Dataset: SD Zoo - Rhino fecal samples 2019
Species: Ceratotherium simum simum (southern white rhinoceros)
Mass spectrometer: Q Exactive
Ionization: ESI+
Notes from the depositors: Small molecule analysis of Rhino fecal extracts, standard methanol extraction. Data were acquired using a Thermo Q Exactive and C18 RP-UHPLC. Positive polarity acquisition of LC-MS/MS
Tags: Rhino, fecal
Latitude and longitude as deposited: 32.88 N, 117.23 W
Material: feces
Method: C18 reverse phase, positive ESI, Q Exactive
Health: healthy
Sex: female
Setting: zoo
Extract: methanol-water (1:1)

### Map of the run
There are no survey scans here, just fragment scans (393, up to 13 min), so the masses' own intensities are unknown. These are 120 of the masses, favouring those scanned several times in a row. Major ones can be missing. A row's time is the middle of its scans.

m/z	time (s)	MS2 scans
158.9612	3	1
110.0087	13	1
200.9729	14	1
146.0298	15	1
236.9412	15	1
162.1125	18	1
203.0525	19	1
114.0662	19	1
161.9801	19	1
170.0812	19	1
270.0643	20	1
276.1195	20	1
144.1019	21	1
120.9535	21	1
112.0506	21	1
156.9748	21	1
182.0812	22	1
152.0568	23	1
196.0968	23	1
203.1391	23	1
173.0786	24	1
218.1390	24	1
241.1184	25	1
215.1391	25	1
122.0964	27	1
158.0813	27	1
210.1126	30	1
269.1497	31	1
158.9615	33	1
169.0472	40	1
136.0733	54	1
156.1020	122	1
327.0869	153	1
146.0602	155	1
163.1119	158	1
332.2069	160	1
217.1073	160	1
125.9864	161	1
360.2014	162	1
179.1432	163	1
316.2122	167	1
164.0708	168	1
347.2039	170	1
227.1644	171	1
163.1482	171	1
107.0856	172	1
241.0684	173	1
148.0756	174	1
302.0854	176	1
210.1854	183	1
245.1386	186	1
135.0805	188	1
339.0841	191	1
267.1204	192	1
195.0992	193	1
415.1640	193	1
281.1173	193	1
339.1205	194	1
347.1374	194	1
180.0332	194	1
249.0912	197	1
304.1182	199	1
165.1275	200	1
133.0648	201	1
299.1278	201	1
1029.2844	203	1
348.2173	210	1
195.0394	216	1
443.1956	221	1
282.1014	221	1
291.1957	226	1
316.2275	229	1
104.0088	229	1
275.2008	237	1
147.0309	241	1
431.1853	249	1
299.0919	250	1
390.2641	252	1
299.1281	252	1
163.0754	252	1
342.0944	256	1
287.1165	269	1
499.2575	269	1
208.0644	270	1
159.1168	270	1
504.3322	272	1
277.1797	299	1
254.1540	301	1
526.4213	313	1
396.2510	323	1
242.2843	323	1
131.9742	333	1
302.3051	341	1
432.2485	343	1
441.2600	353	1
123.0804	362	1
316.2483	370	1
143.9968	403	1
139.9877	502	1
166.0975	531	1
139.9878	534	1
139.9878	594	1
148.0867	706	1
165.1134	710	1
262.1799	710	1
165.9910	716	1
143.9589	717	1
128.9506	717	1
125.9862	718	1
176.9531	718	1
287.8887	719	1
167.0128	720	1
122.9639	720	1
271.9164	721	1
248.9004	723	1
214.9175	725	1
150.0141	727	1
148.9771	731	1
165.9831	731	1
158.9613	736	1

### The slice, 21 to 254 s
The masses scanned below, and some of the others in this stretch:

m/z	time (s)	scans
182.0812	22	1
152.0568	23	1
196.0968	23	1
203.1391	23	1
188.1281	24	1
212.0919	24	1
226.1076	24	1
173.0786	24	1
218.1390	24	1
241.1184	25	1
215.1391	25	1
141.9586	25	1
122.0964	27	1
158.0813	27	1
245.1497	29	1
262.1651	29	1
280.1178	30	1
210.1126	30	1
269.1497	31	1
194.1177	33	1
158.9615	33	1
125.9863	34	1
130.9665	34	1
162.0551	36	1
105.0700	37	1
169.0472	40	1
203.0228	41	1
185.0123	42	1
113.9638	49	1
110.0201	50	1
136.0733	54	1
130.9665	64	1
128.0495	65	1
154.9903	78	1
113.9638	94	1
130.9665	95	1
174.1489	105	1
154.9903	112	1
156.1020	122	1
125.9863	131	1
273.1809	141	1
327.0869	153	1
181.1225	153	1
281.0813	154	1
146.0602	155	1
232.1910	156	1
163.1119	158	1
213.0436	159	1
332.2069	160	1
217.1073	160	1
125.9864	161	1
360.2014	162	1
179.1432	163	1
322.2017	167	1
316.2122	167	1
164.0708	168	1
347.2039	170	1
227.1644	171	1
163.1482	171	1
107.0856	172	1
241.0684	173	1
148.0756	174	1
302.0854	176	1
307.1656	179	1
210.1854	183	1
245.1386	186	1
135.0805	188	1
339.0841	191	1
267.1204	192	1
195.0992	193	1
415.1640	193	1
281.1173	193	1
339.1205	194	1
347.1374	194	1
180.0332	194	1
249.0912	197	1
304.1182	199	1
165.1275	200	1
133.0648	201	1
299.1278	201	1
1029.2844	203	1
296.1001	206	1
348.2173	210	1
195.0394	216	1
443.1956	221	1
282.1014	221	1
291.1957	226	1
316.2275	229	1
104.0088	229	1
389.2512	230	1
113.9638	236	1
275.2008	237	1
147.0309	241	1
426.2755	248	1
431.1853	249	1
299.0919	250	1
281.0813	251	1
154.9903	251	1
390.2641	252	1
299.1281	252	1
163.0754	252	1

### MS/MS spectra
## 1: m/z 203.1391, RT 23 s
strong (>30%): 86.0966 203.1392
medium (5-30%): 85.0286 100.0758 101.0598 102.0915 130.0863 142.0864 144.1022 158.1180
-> The ion is C9H19N2O3+. Confidence 0.99.
Peak assignments:
  85.0286 = C4H5O2+ (C5H14N2O lost)
  86.0966 = C5H12N+ (C4H7NO3 lost)
  100.0758 = C5H10NO+ (C4H9NO2 lost)
  101.0598 = C5H9O2+ (C4H10N2O lost)
  102.0915 = C5H12NO+ (C4H7NO2 lost)
  130.0863 = C6H12NO2+ (C3H7NO lost)
  142.0864 = C7H12NO2+ (C2H7NO lost)
  144.1022 = C7H14NO2+ (C2H5NO lost)
  158.1180 = C8H16NO2+ (CH3NO lost)
  203.1392 = precursor

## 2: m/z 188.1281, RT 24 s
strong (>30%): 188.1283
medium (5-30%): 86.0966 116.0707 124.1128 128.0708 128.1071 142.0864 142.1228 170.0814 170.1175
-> Ion C9H18NO3+, likely [M+H]+ of C9H17NO3; structure open. Confidence 0.88.
Peak assignments:
  86.0966 = C5H12N+ (C4H6O3 lost)
  116.0707 = C5H10NO2+ (C4H8O lost)
  124.1128 = C8H14N+ (CH2O2 + H2O lost)
  128.0708 = C6H10NO2+ (C3H8O lost)
  128.1071 = C7H14NO+ (C2H4O2 lost)
  142.0864 = C7H12NO2+ (C2H6O lost)
  142.1228 = C8H16NO+ (CH2O2 lost)
  170.1175 = C9H16NO2+ (H2O lost)
  188.1283 = precursor

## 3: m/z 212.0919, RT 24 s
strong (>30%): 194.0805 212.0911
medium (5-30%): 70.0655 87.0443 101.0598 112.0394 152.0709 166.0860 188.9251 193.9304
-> Ion C10H14NO4+, likely [M+H]+ of C10H13NO4; structure open. Confidence 0.88.
Peak assignments:
  70.0655 = C4H8N+ (C6H6O4 lost)
  87.0443 = C4H7O2+ (C6H7NO2 lost)
  101.0598 = C5H9O2+ (C5H5NO2 lost)
  112.0394 = C5H6NO2+ (C5H8O2 lost)
  152.0709 = C8H10NO2+ (C2H4O2 lost)
  166.0860 = C9H12NO2+ (CH2O2 lost)
  194.0805 = C10H12NO3+ (H2O lost)
  212.0911 = precursor
Structure candidates for C10H13NO4 [M+H]+, most likely first:
  0.31 4-[2-formyl-5-(hydroxymethyl)pyrrol-1-yl]butanoic acid, O=Cc1ccc(CO)n1CCCC(=O)O
  0.69 not listed

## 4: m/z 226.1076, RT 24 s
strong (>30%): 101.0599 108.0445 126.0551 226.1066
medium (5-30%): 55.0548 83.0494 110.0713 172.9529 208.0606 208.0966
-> The ion is C11H16NO4+. Confidence 0.99.
Peak assignments:
  55.0548 = C4H7+ (C7H9NO4 lost)
  83.0494 = C5H7O+ (C6H9NO3 lost)
  101.0599 = C5H9O2+ (C6H7NO2 lost)
  108.0445 = C6H6NO+ (C5H10O3 lost)
  126.0551 = C6H8NO2+ (C5H8O2 lost)
  208.0966 = C11H14NO3+ (H2O lost)
  226.1066 = precursor
Structure candidates for C11H15NO4 [M+H]+, most likely first:
  0.17 5-(3-hydroxy-2-methyl-4-oxo-1-pyridinyl)pentanoic acid, Cc1c(O)c(=O)ccn1CCCCC(=O)O
  0.83 not listed

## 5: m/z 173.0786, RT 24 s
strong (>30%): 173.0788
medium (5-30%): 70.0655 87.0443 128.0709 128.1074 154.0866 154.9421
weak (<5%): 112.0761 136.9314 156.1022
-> Reads as inorganic or metal-containing ion. A better scan would help confirm this. Confidence 0.78.

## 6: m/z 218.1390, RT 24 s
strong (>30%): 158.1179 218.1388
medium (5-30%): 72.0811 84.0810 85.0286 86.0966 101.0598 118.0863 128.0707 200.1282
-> The ion is C10H20NO4+. Confidence 1.00.
Peak assignments:
  72.0811 = C4H10N+ (C6H10O4 lost)
  84.0810 = C5H10N+ (C5H10O4 lost)
  85.0286 = C4H5O2+ (C6H15NO2 lost)
  86.0966 = C5H12N+ (C5H8O4 lost)
  101.0598 = C5H9O2+ (C5H11NO2 lost)
  118.0863 = C5H12NO2+ (C5H8O2 lost)
  128.0707 = C6H10NO2+ (C4H10O2 lost)
  158.1179 = C8H16NO2+ (C2H4O2 lost)
  200.1282 = C10H18NO3+ (H2O lost)
  218.1388 = precursor

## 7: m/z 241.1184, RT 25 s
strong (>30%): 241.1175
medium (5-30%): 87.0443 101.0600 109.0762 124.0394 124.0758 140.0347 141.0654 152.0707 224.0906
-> Ion formula probably C11H17N2O4+. Confidence 0.82.
Peak assignments:
  87.0443 = C4H7O2+ (C7H10N2O2 lost)
  101.0600 = C5H9O2+ (C6H8N2O2 lost)
  109.0762 = C6H9N2+ (C5H8O4 lost)
  124.0394 = C6H6NO2+ (C5H11NO2 lost)
  124.0758 = C7H10NO+ (C4H7NO3 lost)
  140.0347 = C6H6NO3+ (C5H11NO lost)
  141.0654 = C6H9N2O2+ (C5H8O2 lost)
  152.0707 = C8H10NO2+ (C3H7NO2 lost)
  241.1175 = precursor

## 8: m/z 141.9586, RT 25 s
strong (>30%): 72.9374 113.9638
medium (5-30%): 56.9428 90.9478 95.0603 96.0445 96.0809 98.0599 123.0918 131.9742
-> Reads as iron adduct ion (FeC3H4NO2+). Confidence 0.97.

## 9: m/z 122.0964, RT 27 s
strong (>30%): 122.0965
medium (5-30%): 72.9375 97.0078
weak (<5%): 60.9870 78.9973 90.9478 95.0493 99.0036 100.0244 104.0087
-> Ion formula probably C8H12N+. A better scan would help confirm this.

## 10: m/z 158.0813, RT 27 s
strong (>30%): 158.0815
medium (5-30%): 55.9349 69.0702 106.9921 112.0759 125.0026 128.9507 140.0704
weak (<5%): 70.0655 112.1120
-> Ion C7H12NO3+, likely [M+H]+ of C7H11NO3; structure open. Confidence 0.83.
Peak assignments:
  69.0702 = C5H9+ (C2H3NO3 lost)
  70.0655 = C4H8N+ (C3H4O3 lost)
  112.0759 = C6H10NO+ (CH2O2 lost)
  140.0704 = C7H10NO2+ (H2O lost)
  158.0815 = precursor

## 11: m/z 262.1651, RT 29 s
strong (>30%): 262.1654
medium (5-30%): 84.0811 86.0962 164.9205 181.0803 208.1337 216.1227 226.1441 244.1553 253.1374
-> Ion formula probably C12H24NO5+. Confidence 0.74.
Peak assignments:
  84.0811 = C5H10N+ (C7H14O5 lost)
  86.0962 = C5H12N+ (C7H12O5 lost)
  208.1337 = C12H18NO2+ (3 H2O lost)
  216.1227 = C10H18NO4+ (C2H6O lost)
  226.1441 = C12H20NO3+ (2 H2O lost)
  244.1553 = C12H22NO4+ (H2O lost)
  262.1654 = precursor
Structure candidates for C12H23NO5 [M+H]+, most likely first:
  0.13 CC(O)CC(O)C1CCC2C(O)C(O)C(CO)N12
  0.10 CC(O)CCC1CC(O)C2C(O)C(O)C(CO)N12
  0.08 6-[bis(2-hydroxypropyl)amino]-6-oxohexanoic acid, CC(O)CN(CC(C)O)C(=O)CCCCC(=O)O
  0.69 not listed

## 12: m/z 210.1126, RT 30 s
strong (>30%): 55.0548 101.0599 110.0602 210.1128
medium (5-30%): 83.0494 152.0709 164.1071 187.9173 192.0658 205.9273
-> Ion C11H16NO3+, likely [M+H]+ of C11H15NO3; structure open. Confidence 0.71.
Peak assignments:
  55.0548 = C4H7+ (C7H9NO3 lost)
  83.0494 = C5H7O+ (C6H9NO2 lost)
  101.0599 = C5H9O2+ (C6H7NO lost)
  110.0602 = C6H8NO+ (C5H8O2 lost)
  152.0709 = C8H10NO2+ (C3H6O lost)
  164.1071 = C10H14NO+ (CH2O2 lost)
  210.1128 = precursor

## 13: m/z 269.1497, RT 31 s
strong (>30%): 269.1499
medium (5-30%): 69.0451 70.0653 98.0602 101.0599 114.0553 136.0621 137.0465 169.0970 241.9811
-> Ion formula probably C13H21N2O4+. A better scan would help confirm this. Confidence 0.79.
Peak assignments:
  69.0451 = C3H5N2+
  70.0653 = C4H8N+ (C9H13NO4 lost)
  98.0602 = C5H8NO+ (C8H13NO3 lost)
  101.0599 = C5H9O2+ (C8H12N2O2 lost)
  114.0553 = C5H8NO2+ (C8H13NO2 lost)
  137.0465 = C7H7NO2+•
  169.0970 = C8H13N2O2+ (C5H8O2 lost)
  269.1499 = precursor

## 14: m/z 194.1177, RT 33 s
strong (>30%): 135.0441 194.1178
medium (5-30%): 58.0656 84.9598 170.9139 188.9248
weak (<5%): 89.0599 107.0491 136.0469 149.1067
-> Tentatively (4-carboxyphenyl)methyl-trimethylazanium, C[N+](C)(C)Cc1ccc(C(=O)O)cc1 (C11H16NO2, [M]+). Confidence 0.66.
Peak assignments:
  58.0656 = C3H8N+ (C8H8O2 lost)
  107.0491 = C7H7O+ (C4H9NO lost)
  135.0441 = C8H7O2+ (C3H9N lost)
  194.1178 = precursor
Structure candidates for C11H16NO2 [M]+, most likely first:
  0.66 (4-carboxyphenyl)methyl-trimethylazanium, C[N+](C)(C)Cc1ccc(C(=O)O)cc1
  0.03 (3-carboxyphenyl)methyl-trimethylazanium, C[N+](C)(C)Cc1cccc(C(=O)O)c1
  0.31 not listed

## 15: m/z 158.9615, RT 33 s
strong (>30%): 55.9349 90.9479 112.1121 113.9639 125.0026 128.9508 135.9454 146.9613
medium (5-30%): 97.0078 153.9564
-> Reads as salt cluster ion. Confidence 0.97.

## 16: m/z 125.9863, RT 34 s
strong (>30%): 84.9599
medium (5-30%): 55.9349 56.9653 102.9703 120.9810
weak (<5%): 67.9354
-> Reads as calcium adduct ion (CaC3H4NO2+). Confidence 0.65.

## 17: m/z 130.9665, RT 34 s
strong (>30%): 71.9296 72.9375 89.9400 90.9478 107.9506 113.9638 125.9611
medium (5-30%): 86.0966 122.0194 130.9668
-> Reads as iron adduct ion (FeC2H5NO2+). Confidence 0.97.

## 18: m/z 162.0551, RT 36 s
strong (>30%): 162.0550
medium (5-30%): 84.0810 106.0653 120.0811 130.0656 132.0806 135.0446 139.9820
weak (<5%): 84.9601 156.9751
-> Ion formula probably C9H8NO2+.

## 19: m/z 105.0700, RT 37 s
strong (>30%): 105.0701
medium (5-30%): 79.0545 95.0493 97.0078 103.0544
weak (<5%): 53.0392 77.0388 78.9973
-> The ion is C8H9+.

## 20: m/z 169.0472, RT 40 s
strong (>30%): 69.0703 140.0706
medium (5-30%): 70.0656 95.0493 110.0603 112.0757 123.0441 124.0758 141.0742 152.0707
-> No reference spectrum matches. No confident formula. Small ions: 69.0703 C5H9+.

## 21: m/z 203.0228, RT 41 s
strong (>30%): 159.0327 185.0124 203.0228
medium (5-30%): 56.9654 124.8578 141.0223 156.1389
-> Reads as calcium adduct ion (CaC6H11O5+). Confidence 0.80.

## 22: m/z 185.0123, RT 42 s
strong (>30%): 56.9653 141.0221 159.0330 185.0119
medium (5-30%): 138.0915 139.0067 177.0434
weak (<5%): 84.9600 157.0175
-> Reads as calcium adduct ion (CaC6H9O4+). Confidence 0.71.

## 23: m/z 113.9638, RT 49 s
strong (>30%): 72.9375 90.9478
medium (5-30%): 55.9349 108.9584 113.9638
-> Reads as inorganic or metal-containing ion. Confidence 0.80.

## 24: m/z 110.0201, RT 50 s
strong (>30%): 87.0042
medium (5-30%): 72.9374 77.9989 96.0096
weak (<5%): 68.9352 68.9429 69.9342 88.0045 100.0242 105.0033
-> Reads as inorganic or metal-containing ion. Confidence 0.92.

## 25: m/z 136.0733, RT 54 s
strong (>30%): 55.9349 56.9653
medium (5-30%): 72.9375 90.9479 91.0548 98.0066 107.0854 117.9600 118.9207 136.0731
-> Reads as inorganic or metal-containing ion. Confidence 0.80.

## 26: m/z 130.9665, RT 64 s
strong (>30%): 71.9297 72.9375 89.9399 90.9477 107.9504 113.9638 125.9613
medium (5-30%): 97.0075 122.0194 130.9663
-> Reads as inorganic or metal-containing ion. Confidence 0.80.

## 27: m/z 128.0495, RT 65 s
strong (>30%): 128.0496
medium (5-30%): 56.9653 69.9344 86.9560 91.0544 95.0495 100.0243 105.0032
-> Ion formula probably C9H6N+. This ion alone may not settle the call.

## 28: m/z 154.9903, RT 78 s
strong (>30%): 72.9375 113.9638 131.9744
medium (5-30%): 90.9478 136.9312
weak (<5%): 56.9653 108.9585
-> Reads as inorganic or metal-containing ion. Confidence 0.80.

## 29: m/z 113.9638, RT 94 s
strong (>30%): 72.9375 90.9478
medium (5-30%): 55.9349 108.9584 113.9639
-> Reads as inorganic or metal-containing ion. Confidence 0.80.

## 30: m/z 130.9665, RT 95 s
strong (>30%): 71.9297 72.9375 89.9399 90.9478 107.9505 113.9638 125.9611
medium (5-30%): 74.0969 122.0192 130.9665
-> Reads as inorganic or metal-containing ion. Confidence 0.80.

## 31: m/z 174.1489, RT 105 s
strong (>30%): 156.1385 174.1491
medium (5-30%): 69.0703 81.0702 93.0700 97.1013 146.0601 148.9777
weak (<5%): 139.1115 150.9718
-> Tentatively 9-aminononanoic acid, NCCCCCCCCC(=O)O (C9H19NO2, [M+H]+). Confidence 0.65.
Peak assignments:
  69.0703 = C5H9+ (C4H11NO2 lost)
  81.0702 = C6H9+
  93.0700 = C7H9+
  97.1013 = C7H13+ (C2H7NO2 lost)
  139.1115 = C9H15O+ (H2O + NH3 lost)
  156.1385 = C9H18NO+ (H2O lost)
  174.1491 = precursor
Structure candidates for C9H19NO2 [M+H]+, most likely first:
  0.65 9-aminononanoic acid, NCCCCCCCCC(=O)O
  0.35 not listed

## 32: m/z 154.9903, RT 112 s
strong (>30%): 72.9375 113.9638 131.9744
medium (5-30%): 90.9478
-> Reads as inorganic or metal-containing ion. Confidence 0.80.

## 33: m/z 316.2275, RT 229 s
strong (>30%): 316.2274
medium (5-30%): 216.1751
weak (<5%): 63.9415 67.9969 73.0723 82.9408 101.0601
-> Ion C20H30NO2+, likely [M+H]+ of C20H29NO2; structure open. Confidence 0.75.
Peak assignments:
  101.0601 = C5H9O2+
  216.1751 = C15H22N+ (C5H8O2 lost)
  316.2274 = precursor

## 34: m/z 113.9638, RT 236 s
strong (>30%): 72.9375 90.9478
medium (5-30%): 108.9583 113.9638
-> Reads as iron adduct ion (FeC2H4NO+). Confidence 0.97.

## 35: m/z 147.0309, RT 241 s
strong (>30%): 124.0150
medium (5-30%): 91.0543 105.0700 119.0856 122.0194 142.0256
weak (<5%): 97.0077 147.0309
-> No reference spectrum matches. No confident formula.

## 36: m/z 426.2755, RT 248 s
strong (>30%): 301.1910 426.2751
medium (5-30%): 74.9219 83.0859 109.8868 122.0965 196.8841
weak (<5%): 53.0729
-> Ion C25H36N3O3+, likely [M+H]+ of C25H35N3O3; structure open. Confidence 0.88.
Peak assignments:
  83.0859 = C6H11+
  122.0965 = C8H12N+
  301.1910 = C18H25N2O2+ (C7H11NO lost)
  426.2751 = precursor

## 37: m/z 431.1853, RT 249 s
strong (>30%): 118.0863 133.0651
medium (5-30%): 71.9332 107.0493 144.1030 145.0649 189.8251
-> The ion is C27H27O5+. A better scan would help confirm this. Some main peaks are unassigned, so the spectrum may be mixed.

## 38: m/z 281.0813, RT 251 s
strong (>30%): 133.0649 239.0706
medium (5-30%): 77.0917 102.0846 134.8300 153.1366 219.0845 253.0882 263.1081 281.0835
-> Ion formula probably C17H13O4+. A better scan would help confirm this. Confidence 0.73.
Peak assignments:
  133.0649 = C9H9O+ (C8H4O3 lost)
  239.0706 = C15H11O3+ (C2H2O lost)
  281.0835 = precursor

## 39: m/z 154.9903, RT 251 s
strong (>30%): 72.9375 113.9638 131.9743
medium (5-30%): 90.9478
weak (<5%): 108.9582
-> Reads as inorganic or metal-containing ion. Confidence 0.80.

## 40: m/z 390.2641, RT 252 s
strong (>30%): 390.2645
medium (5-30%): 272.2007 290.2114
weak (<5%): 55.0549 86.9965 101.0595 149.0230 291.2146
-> The ion is C23H36NO4+. A better scan would help confirm this. Confidence 0.95.
Peak assignments:
  55.0549 = C4H7+
  101.0595 = C5H9O2+
  149.0230 = C8H5O3+
  272.2007 = C18H26NO+ (C5H10O3 lost)
  290.2114 = C18H28NO2+ (C5H8O2 lost)
  390.2645 = precursor

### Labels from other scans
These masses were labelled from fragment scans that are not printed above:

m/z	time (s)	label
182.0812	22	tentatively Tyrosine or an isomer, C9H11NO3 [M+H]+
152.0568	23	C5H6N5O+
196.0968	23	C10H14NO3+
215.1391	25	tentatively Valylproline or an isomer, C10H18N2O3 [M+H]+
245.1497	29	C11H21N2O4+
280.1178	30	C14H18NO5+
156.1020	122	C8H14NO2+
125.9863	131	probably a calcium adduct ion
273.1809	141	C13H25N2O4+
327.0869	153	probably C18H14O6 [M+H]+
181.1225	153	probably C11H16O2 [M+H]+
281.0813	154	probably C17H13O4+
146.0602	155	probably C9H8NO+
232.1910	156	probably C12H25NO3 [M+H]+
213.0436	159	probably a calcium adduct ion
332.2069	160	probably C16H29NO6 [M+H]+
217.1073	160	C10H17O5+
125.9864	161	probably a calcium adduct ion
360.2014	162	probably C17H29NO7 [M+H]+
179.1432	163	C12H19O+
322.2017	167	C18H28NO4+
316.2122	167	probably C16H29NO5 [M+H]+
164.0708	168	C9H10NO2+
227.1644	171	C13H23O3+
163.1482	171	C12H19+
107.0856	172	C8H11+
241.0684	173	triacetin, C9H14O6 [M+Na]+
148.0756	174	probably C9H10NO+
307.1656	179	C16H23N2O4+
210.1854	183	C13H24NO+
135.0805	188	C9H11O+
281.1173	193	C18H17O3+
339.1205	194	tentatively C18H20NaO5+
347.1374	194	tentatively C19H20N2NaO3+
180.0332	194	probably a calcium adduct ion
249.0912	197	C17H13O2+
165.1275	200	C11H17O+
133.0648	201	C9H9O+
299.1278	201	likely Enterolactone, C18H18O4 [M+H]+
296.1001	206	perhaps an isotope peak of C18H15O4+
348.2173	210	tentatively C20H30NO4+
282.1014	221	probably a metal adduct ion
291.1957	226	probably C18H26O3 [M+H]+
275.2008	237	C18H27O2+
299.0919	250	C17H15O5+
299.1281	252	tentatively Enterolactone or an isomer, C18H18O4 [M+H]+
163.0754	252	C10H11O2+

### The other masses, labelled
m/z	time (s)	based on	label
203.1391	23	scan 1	C9H19N2O3+
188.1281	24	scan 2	probably C9H17NO3 [M+H]+
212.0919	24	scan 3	probably C10H13NO4 [M+H]+
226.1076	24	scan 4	C11H16NO4+
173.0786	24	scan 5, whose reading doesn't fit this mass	unassigned
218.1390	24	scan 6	C10H20NO4+
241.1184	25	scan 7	tentatively C11H17N2O4+
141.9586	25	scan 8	probably an iron adduct ion
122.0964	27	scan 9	tentatively C8H12N+
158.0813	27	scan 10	probably C7H11NO3 [M+H]+
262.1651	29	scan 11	tentatively C12H24NO5+
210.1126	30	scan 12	probably C11H15NO3 [M+H]+
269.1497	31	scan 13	tentatively C13H21N2O4+
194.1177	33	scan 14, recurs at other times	tentatively (4-carboxyphenyl)methyl-trimethylazanium, C11H16NO2 [M]+, usually a lab contaminant (perhaps background, or a peak's tail)
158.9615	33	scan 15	probably a salt cluster ion
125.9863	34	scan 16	probably a calcium adduct ion
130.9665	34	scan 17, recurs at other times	probably an iron adduct ion (perhaps background, or a peak's tail)
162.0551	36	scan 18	tentatively C9H8NO2+
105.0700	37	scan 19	probably C8H9+
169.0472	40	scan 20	unassigned
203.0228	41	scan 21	probably a calcium adduct ion
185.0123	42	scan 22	probably a calcium adduct ion
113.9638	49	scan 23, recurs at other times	probably an inorganic or metal-containing ion (perhaps background, or a peak's tail)
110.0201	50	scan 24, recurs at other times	probably an inorganic or metal-containing ion (perhaps background, or a peak's tail)
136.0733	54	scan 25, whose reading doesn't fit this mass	unassigned
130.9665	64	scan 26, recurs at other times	probably an inorganic or metal-containing ion (perhaps background, or a peak's tail)
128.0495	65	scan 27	tentatively C9H6N+
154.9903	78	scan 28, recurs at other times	probably an inorganic or metal-containing ion (perhaps background, or a peak's tail)
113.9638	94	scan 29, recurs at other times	probably an inorganic or metal-containing ion (perhaps background, or a peak's tail)
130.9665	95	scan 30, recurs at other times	probably an inorganic or metal-containing ion (perhaps background, or a peak's tail)
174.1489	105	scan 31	tentatively 9-aminononanoic acid, C9H19NO2 [M+H]+
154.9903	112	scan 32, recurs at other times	probably an inorganic or metal-containing ion (perhaps background, or a peak's tail)
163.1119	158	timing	probably [M+H-H2O]+ of the molecule that gives 181.1225 (C11H16O2)
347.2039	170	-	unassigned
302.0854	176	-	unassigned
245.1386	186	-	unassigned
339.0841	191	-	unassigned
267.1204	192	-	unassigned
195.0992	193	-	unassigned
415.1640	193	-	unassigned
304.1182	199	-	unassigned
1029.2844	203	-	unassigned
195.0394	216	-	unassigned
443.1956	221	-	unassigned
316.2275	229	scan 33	probably C20H29NO2 [M+H]+
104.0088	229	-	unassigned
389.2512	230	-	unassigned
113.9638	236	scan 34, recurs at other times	probably an iron adduct ion (perhaps background, or a peak's tail)
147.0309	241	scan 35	unassigned
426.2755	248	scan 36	probably C25H35N3O3 [M+H]+
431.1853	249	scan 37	probably C27H27O5+ (the spectrum may be mixed)
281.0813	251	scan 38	tentatively C17H13O4+
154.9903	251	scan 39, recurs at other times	probably an inorganic or metal-containing ion (perhaps background, or a peak's tail)
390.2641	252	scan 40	probably C23H36NO4+

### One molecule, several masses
- At 153 s, 2 masses probably come from one molecule, C11H16O2: 181.1225 [M+H]+ and 163.1119 [M+H-H2O]+.